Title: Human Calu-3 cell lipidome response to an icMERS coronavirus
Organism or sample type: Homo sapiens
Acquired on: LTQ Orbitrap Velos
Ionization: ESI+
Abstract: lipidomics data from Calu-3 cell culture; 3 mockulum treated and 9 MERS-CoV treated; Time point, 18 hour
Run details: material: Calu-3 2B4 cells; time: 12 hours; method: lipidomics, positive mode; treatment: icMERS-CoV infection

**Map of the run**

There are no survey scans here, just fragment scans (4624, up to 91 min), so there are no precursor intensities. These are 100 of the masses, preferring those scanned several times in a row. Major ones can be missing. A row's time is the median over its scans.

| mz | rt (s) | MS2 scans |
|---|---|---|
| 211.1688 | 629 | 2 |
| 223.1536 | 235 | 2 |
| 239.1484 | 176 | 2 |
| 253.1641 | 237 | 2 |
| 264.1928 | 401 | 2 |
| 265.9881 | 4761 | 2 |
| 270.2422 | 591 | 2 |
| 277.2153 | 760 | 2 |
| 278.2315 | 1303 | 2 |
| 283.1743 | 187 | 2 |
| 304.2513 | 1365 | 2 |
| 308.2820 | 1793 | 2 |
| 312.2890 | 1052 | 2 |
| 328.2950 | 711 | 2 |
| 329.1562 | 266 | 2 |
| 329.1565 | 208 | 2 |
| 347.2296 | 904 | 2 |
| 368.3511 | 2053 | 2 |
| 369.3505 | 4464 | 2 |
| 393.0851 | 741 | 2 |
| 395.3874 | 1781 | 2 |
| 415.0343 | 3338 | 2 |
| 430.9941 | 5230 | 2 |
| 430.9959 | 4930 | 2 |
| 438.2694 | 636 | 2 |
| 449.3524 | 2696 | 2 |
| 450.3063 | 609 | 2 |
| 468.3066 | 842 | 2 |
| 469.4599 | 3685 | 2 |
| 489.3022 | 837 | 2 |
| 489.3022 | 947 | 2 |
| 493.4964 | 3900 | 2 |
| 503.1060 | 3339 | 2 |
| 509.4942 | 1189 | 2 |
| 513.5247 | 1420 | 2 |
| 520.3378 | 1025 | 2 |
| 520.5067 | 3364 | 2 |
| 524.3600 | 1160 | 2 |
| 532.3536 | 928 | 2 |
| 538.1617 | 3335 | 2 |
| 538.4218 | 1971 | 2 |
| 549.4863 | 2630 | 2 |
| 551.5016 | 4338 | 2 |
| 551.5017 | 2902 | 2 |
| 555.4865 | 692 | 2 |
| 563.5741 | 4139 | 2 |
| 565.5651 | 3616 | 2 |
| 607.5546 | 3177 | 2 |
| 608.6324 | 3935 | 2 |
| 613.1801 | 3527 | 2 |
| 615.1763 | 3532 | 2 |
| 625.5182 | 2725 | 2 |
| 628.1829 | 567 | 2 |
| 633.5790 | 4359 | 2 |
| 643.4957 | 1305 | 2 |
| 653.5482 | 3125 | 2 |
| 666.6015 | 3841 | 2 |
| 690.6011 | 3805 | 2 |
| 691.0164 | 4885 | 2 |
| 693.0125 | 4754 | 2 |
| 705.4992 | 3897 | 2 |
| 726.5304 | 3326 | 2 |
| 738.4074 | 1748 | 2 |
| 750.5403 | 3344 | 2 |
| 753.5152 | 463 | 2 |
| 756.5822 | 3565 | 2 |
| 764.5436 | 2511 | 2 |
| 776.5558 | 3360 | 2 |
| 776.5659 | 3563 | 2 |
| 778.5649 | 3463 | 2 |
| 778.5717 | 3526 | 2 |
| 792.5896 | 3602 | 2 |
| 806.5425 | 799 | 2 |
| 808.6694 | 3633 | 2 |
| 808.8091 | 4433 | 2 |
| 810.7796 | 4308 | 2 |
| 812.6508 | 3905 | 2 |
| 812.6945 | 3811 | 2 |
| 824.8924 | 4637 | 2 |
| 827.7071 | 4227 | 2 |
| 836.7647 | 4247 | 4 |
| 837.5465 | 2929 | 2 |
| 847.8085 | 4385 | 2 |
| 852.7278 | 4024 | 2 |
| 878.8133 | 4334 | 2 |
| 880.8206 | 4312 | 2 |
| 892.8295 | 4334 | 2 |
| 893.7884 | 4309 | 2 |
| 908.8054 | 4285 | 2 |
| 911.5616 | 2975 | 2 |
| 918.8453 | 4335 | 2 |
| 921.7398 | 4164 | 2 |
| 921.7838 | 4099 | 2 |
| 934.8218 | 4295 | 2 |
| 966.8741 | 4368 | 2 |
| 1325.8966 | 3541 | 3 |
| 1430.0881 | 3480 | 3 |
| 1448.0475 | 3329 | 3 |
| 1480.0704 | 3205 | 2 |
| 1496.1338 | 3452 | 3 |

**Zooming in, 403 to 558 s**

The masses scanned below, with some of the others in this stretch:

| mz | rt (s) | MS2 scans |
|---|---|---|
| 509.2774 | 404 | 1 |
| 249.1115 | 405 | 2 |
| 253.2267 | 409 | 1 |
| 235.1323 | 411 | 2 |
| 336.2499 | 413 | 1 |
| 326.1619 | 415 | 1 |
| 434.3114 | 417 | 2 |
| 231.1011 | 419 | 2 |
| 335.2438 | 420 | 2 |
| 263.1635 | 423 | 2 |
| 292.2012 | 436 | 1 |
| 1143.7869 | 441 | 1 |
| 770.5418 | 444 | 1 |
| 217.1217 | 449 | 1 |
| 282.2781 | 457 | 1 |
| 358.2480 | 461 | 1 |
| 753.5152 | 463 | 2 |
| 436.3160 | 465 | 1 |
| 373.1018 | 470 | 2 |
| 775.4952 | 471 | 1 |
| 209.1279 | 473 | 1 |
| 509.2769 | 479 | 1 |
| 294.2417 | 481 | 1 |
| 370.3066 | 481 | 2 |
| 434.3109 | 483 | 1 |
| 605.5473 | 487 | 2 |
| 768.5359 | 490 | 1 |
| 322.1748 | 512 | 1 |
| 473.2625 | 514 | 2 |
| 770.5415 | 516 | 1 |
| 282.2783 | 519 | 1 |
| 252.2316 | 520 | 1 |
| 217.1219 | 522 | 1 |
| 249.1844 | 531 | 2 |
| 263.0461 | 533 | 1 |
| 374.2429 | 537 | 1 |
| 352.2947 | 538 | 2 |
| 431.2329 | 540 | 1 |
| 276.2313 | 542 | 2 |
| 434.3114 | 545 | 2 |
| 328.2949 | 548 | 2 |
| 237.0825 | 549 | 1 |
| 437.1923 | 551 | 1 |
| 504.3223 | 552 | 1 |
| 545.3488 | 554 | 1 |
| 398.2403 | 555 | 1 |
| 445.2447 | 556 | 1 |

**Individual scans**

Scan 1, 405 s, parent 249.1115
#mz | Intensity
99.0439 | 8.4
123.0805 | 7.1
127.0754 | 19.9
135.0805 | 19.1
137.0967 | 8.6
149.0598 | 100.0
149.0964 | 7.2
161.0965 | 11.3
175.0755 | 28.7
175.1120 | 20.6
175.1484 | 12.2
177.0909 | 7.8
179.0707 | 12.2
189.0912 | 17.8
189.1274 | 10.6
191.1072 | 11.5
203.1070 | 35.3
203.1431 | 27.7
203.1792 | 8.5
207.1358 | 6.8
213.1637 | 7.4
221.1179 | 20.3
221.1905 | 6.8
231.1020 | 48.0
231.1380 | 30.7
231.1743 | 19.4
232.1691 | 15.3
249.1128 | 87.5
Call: Ion formula C14H17O4+; adduct and structure open. (p = 1.00).
Peak formulas, by exact mass: 99.0439 C5H7O2+; 123.0805 C8H11O+; 127.0754 C7H11O2+; 135.0805 C9H11O+; 137.0967 C9H13O+; 149.0598 C9H9O2+; 149.0964 C10H13O+; 161.0965 C11H13O+ (loss of C3H4O3); 175.0755 C11H11O2+ (loss of C3H6O2); 175.1120 C12H15O+ (loss of C2H2O3); 177.0909 C11H13O2+ (loss of C3H4O2); 179.0707 C10H11O3+ (loss of C4H6O); 189.0912 C12H13O2+ (loss of C2H4O2); 191.1072 C12H15O2+ (loss of C2H2O2); 203.1070 C13H15O2+ (loss of CH2O2); 221.1179 C13H17O3+ (loss of CO); 231.1020 C14H15O3+ (loss of H2O); 249.1128 precursor

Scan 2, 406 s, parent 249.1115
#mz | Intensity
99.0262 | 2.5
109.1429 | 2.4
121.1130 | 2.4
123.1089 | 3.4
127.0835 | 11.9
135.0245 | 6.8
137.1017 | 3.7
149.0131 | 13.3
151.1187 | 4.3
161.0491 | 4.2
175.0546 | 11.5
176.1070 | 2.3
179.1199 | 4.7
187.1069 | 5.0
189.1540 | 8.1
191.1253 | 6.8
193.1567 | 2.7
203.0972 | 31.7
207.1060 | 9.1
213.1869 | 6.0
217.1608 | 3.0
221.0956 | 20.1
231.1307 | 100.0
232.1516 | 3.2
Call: Ion formula C14H17O4+; adduct and structure open. This scan alone may not settle the call. Some main peaks are unassigned, so the spectrum may be mixed.

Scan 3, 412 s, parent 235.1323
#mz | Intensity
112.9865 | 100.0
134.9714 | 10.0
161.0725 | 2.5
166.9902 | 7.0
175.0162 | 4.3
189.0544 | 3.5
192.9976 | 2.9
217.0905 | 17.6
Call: Ion formula C14H19O3+; adduct and structure open. This scan alone may not settle the call. Some main peaks are unassigned, so the spectrum may be mixed.

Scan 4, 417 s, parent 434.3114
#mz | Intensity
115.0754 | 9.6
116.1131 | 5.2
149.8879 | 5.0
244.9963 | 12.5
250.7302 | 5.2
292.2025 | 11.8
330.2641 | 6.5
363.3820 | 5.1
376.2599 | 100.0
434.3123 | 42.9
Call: Ion formula probably C23H40N5O3+. This scan alone may not settle the call. (p = 0.73).
Peak formulas, by exact mass: 115.0754 C6H11O2+; 292.2025 C16H26N3O2+; 330.2641 C19H32N5+; 376.2599 C21H34N3O3+ (loss of C2H6N2); 434.3123 precursor

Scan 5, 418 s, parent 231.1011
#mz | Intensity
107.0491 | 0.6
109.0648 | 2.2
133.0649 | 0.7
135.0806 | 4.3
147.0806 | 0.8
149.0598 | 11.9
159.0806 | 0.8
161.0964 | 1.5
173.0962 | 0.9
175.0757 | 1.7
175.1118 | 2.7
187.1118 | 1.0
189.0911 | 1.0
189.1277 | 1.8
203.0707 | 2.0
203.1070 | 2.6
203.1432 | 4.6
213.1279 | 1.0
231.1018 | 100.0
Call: Ion formula C14H15O3+; adduct and structure open. (p = 1.00).
Peak formulas, by exact mass: 107.0491 C7H7O+; 109.0648 C7H9O+; 133.0649 C9H9O+ (loss of C5H6O2); 135.0806 C9H11O+ (loss of C5H4O2); 147.0806 C10H11O+ (loss of C4H4O2); 149.0598 C9H9O2+ (loss of C5H6O); 159.0806 C11H11O+ (loss of C3H4O2); 161.0964 C11H13O+ (loss of C3H2O2); 173.0962 C12H13O+ (loss of C2H2O2); 175.0757 C11H11O2+ (loss of C3H4O); 175.1118 C12H15O+ (loss of C2O2); 187.1118 C13H15O+ (loss of CO2); 189.0911 C12H13O2+ (loss of C2H2O); 203.0707 C12H11O3+ (loss of C2H4); 203.1070 C13H15O2+ (loss of CO); 231.1018 precursor

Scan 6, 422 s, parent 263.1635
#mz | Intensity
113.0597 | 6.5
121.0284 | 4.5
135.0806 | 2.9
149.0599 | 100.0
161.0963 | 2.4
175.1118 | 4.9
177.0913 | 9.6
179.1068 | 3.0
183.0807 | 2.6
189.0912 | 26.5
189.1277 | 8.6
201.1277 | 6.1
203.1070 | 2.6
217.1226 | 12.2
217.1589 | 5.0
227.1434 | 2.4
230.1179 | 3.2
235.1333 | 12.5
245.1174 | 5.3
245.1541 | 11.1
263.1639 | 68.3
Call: C16H23O3+; most likely C16H22O3 as [M+H]+. No structure assigned. (p = 0.88).
Peak formulas, by exact mass: 113.0597 C6H9O2+; 121.0284 C7H5O2+; 149.0599 C9H9O2+; 175.1118 C12H15O+ (loss of C4H8O2); 177.0913 C11H13O2+ (loss of C5H10O); 189.0912 C12H13O2+ (loss of C4H10O); 189.1277 C13H17O+ (loss of C3H6O2); 201.1277 C14H17O+ (loss of C2H6O2); 217.1226 C14H17O2+ (loss of C2H6O); 217.1589 C15H21O+ (loss of CH2O2); 235.1333 C14H19O3+ (loss of C2H4); 245.1541 C16H21O2+ (loss of H2O); 263.1639 precursor

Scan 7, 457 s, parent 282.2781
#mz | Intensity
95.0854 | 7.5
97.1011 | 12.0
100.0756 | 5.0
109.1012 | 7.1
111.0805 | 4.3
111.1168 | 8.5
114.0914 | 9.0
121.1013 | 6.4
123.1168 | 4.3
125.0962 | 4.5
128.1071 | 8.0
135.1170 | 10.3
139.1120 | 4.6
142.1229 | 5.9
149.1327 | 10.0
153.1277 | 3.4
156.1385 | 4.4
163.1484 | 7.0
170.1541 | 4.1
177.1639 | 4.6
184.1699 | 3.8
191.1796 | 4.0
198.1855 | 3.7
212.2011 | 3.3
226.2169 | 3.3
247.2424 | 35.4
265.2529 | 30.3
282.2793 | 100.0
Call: C18H35NO, seen as [M+H]+: FA 18:1 amide. The chain is known only by its carbons and double bonds.
Peak formulas, by exact mass: 95.0854 C7H11+; 97.1011 C7H13+; 100.0756 C5H10NO+; 109.1012 C8H13+; 111.0805 C7H11O+; 111.1168 C8H15+; 114.0914 C6H12NO+; 121.1013 C9H13+; 123.1168 C9H15+; 125.0962 C8H13O+; 128.1071 C7H14NO+; 135.1170 C10H15+; 139.1120 C9H15O+; 142.1229 C8H16NO+; 149.1327 C11H17+; 153.1277 C10H17O+; 156.1385 C9H18NO+; 170.1541 C10H20NO+; 184.1699 C11H22NO+ (loss of C7H14); 198.1855 C12H24NO+ (loss of C6H12); 212.2011 C13H26NO+ (loss of C5H10); 226.2169 C14H28NO+ (loss of C4H8); 247.2424 C18H31+ (loss of H2O + NH3); 265.2529 C18H33O+ (loss of NH3); 282.2793 precursor

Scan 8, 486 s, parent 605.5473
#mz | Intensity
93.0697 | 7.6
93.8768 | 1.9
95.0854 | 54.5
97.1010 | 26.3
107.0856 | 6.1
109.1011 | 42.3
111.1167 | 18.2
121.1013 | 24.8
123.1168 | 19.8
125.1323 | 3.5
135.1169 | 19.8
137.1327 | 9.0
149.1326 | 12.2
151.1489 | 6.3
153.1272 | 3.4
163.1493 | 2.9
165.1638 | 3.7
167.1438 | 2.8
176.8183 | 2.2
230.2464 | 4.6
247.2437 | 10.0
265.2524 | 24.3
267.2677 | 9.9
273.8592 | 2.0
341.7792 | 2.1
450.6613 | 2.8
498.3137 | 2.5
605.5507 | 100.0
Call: C39H73O4+; most likely C39H74O5 as [M+H-H2O]+. No structure assigned. (p = 0.94).
Peak formulas, by exact mass: 93.0697 C7H9+; 95.0854 C7H11+; 97.1010 C7H13+; 107.0856 C8H11+; 109.1011 C8H13+; 111.1167 C8H15+; 121.1013 C9H13+; 123.1168 C9H15+; 125.1323 C9H17+; 135.1169 C10H15+; 137.1327 C10H17+; 149.1326 C11H17+; 151.1489 C11H19+; 153.1272 C10H17O+; 165.1638 C12H21+; 167.1438 C11H19O+; 265.2524 C18H33O+; 267.2677 C18H35O+; 605.5507 precursor

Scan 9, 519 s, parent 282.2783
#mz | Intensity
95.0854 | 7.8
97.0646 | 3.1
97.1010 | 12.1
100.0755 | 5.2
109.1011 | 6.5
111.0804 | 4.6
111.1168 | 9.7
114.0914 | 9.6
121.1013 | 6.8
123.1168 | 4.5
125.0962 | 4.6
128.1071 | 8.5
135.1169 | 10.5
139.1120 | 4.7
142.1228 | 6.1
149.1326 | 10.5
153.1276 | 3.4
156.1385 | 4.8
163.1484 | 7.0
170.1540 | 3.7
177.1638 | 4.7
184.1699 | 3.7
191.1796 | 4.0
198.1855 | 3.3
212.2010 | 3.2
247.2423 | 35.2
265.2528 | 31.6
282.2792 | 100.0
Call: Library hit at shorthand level: FA 18:1 amide | C18H35NO | [M+H]+.
Peak formulas, by exact mass: 95.0854 C7H11+; 97.0646 C6H9O+; 97.1010 C7H13+; 100.0755 C5H10NO+; 109.1011 C8H13+; 111.0804 C7H11O+; 111.1168 C8H15+; 114.0914 C6H12NO+; 121.1013 C9H13+; 123.1168 C9H15+; 125.0962 C8H13O+; 128.1071 C7H14NO+; 135.1169 C10H15+; 139.1120 C9H15O+; 142.1228 C8H16NO+; 149.1326 C11H17+; 153.1276 C10H17O+; 156.1385 C9H18NO+; 170.1540 C10H20NO+; 184.1699 C11H22NO+ (loss of C7H14); 198.1855 C12H24NO+ (loss of C6H12); 212.2010 C13H26NO+ (loss of C5H10); 247.2423 C18H31+ (loss of H2O + NH3); 265.2528 C18H33O+ (loss of NH3); 282.2792 precursor

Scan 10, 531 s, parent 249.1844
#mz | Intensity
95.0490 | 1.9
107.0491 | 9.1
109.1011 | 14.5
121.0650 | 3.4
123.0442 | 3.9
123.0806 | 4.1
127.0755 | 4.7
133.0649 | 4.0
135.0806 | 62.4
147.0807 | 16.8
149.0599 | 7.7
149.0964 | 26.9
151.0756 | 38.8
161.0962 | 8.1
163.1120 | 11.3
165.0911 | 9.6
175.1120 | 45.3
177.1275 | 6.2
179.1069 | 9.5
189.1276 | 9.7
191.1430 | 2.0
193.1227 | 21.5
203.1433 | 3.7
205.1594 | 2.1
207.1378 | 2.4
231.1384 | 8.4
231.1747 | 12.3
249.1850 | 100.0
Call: Ion formula C16H25O2+; adduct and structure open. (p = 1.00).
Peak formulas, by exact mass: 107.0491 C7H7O+; 109.1011 C8H13+; 121.0650 C8H9O+; 123.0442 C7H7O2+; 123.0806 C8H11O+; 127.0755 C7H11O2+; 133.0649 C9H9O+; 135.0806 C9H11O+; 147.0807 C10H11O+; 149.0599 C9H9O2+; 149.0964 C10H13O+; 151.0756 C9H11O2+ (loss of C7H14); 161.0962 C11H13O+ (loss of C5H12O); 163.1120 C11H15O+ (loss of C5H10O); 165.0911 C10H13O2+ (loss of C6H12); 175.1120 C12H15O+ (loss of C4H10O); 177.1275 C12H17O+ (loss of C4H8O); 179.1069 C11H15O2+ (loss of C5H10); 189.1276 C13H17O+ (loss of C3H8O); 193.1227 C12H17O2+ (loss of C4H8); 203.1433 C14H19O+ (loss of C2H6O); 231.1747 C16H23O+ (loss of H2O); 249.1850 precursor

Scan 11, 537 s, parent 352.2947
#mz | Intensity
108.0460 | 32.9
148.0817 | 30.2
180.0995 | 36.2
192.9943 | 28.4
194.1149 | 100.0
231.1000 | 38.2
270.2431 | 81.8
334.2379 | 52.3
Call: Ion formula probably C20H38N3O2+. This scan alone may not settle the call.

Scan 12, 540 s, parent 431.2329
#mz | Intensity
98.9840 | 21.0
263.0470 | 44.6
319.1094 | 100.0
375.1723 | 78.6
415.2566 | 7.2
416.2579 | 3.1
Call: Tentative formulas, best first: C25H36O4P+ 0.30. Neutral losses: C4H8 to 375.1723.

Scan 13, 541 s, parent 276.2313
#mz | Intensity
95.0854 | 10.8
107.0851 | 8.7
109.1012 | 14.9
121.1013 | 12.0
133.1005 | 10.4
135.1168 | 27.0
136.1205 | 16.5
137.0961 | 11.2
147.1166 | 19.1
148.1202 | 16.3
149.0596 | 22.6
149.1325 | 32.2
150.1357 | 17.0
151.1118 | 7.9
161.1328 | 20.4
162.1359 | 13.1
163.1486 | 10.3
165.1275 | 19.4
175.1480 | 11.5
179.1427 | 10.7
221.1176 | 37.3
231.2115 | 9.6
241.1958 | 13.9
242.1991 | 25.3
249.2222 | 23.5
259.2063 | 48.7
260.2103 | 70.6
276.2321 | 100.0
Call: Ion formula C18H30NO+; adduct and structure open. This scan alone may not settle the call. (p = 0.96).
Peak formulas, by exact mass: 95.0854 C7H11+; 107.0851 C8H11+; 109.1012 C8H13+; 121.1013 C9H13+; 133.1005 C10H13+; 135.1168 C10H15+; 137.0961 C9H13O+; 147.1166 C11H15+; 149.1325 C11H17+; 151.1118 C10H15O+; 161.1328 C12H17+; 163.1486 C12H19+; 165.1275 C11H17O+; 175.1480 C13H19+; 179.1427 C12H19O+ (loss of C6H11N); 231.2115 C17H27+ (loss of CH3NO); 241.1958 C18H25+ (loss of H2O + NH3); 249.2222 C17H29O+ (loss of HCN); 259.2063 C18H27O+ (loss of NH3); 276.2321 precursor

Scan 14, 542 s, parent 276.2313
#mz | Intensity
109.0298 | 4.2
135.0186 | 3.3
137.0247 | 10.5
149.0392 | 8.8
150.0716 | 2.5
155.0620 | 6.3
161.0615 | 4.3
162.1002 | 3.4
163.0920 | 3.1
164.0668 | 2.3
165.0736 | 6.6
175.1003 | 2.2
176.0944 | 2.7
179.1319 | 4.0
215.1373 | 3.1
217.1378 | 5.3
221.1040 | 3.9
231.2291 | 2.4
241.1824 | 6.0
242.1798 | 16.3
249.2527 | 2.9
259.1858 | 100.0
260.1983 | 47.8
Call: Ion formula C18H30NO+; adduct and structure open. This scan alone may not settle the call. Some main peaks are unassigned, so the spectrum may be mixed.

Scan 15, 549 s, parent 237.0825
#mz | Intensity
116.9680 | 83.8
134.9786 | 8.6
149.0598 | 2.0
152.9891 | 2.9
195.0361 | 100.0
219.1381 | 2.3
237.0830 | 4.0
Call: Reads as inorganic or metal-containing ion. (p = 0.93)

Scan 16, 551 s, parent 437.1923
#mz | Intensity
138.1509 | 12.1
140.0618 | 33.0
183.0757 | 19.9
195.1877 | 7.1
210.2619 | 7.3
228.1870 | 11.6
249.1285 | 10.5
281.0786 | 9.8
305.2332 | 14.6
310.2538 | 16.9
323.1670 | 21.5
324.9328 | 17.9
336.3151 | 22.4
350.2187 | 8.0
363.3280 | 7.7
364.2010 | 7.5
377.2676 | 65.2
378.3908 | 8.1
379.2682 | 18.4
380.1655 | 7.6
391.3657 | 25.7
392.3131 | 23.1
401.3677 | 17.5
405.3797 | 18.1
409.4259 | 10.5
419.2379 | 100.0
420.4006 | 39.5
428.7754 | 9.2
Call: Ion formula probably C24H30NaO6+.

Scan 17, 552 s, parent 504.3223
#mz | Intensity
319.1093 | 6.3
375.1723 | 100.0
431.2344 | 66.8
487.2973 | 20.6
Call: Ion formula probably C29H47NO4P+. (p = 0.59).
Peak formulas, by exact mass: 319.1093 C17H20O4P+; 375.1723 C21H28O4P+; 431.2344 C25H36O4P+ (loss of C4H11N); 487.2973 C29H44O4P+ (loss of NH3)
Candidates for C29H43O4P [M+NH4]+, with the chance of each: CC(C)(C)c1cc2c(c(C(C)(C)C)c1)OP(=O)(O)Oc1c(cc(C(C)(C)C)cc1C(C)(C)C)C2 47%; other 53%

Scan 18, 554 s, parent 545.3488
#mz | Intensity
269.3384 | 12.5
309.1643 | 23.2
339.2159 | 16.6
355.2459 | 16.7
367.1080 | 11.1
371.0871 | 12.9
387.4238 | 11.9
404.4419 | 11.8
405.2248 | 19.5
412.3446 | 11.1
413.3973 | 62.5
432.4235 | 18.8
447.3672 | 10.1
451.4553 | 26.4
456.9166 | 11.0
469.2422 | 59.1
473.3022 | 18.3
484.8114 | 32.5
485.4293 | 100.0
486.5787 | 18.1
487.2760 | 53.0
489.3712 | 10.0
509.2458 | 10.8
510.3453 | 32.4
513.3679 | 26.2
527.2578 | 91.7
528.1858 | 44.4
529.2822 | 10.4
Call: Ion formula probably C31H50N2O4P+. This ion alone may not settle the call. Some main peaks are unassigned, so the spectrum may be mixed.

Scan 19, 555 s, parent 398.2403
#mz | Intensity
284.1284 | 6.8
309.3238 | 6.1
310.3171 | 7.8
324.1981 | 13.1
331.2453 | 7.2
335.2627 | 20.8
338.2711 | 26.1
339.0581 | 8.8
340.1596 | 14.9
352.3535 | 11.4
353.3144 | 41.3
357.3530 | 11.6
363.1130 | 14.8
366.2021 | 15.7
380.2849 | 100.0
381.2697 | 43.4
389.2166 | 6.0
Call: Ion formula probably C21H33N3NaO3+. This ion alone may not settle the call.

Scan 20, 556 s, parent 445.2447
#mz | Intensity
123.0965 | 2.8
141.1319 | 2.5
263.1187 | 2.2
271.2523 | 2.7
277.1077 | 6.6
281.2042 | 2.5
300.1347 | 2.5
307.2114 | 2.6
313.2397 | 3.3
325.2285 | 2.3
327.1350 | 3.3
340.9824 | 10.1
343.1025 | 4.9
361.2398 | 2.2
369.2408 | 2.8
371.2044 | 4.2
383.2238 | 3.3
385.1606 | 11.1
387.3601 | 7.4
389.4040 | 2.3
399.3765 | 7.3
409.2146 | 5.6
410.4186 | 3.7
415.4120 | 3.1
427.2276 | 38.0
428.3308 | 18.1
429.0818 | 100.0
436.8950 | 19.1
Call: Reads as siloxane background ion. This scan alone may not settle the call. (p = 0.93)

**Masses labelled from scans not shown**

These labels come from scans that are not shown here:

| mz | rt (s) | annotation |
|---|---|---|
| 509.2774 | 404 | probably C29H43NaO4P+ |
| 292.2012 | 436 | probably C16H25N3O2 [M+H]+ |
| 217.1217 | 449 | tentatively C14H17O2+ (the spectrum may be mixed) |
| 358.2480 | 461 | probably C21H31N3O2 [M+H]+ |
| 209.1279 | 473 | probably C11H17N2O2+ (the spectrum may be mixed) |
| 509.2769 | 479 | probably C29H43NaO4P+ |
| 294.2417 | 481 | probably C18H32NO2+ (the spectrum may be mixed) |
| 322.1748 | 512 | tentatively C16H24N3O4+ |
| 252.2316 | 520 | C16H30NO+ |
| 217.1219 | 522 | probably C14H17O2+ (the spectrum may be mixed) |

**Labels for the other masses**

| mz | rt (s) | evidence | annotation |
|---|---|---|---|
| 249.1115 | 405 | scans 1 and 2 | C14H17O4+ |
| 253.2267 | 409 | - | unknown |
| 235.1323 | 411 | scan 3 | probably C14H19O3+ (the spectrum may be mixed) |
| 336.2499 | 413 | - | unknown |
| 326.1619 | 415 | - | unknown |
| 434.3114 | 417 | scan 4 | tentatively C23H40N5O3+ |
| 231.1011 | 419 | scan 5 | C14H15O3+ |
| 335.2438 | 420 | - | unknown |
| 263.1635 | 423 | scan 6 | probably C16H22O3 [M+H]+ |
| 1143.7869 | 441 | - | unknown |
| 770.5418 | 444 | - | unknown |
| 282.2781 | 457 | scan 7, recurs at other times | putatively FA 18:1 amide, C18H35NO [M+H]+, usually a lab contaminant (perhaps background, or a peak's tail) |
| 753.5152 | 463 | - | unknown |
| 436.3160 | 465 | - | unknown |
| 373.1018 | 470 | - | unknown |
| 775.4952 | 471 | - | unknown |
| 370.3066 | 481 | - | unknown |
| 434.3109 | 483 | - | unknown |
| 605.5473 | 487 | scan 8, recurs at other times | probably C39H74O5 [M+H-H2O]+ (perhaps background, or a peak's tail) |
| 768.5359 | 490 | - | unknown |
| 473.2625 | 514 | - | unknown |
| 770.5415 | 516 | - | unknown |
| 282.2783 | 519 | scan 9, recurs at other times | putatively FA 18:1 amide, C18H35NO [M+H]+, usually a lab contaminant (perhaps background, or a peak's tail) |
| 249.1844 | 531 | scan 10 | C16H25O2+ |
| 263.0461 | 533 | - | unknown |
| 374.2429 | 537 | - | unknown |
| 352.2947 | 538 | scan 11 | tentatively C20H38N3O2+ |
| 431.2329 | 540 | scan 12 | unknown |
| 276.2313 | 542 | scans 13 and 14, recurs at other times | probably C18H30NO+ (perhaps background, or a peak's tail) |
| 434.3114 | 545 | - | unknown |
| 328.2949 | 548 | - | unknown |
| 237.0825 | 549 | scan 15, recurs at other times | probably an inorganic or metal-containing ion (perhaps background, or a peak's tail) |
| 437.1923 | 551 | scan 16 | tentatively C24H30NaO6+ |
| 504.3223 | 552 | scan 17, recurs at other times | tentatively C29H47NO4P+ (perhaps background, or a peak's tail) |
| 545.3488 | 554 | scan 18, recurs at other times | tentatively C31H50N2O4P+ (the spectrum may be mixed) (perhaps background, or a peak's tail) |
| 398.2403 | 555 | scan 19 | tentatively C21H33N3NaO3+ |
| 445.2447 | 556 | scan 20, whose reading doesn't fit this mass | unknown |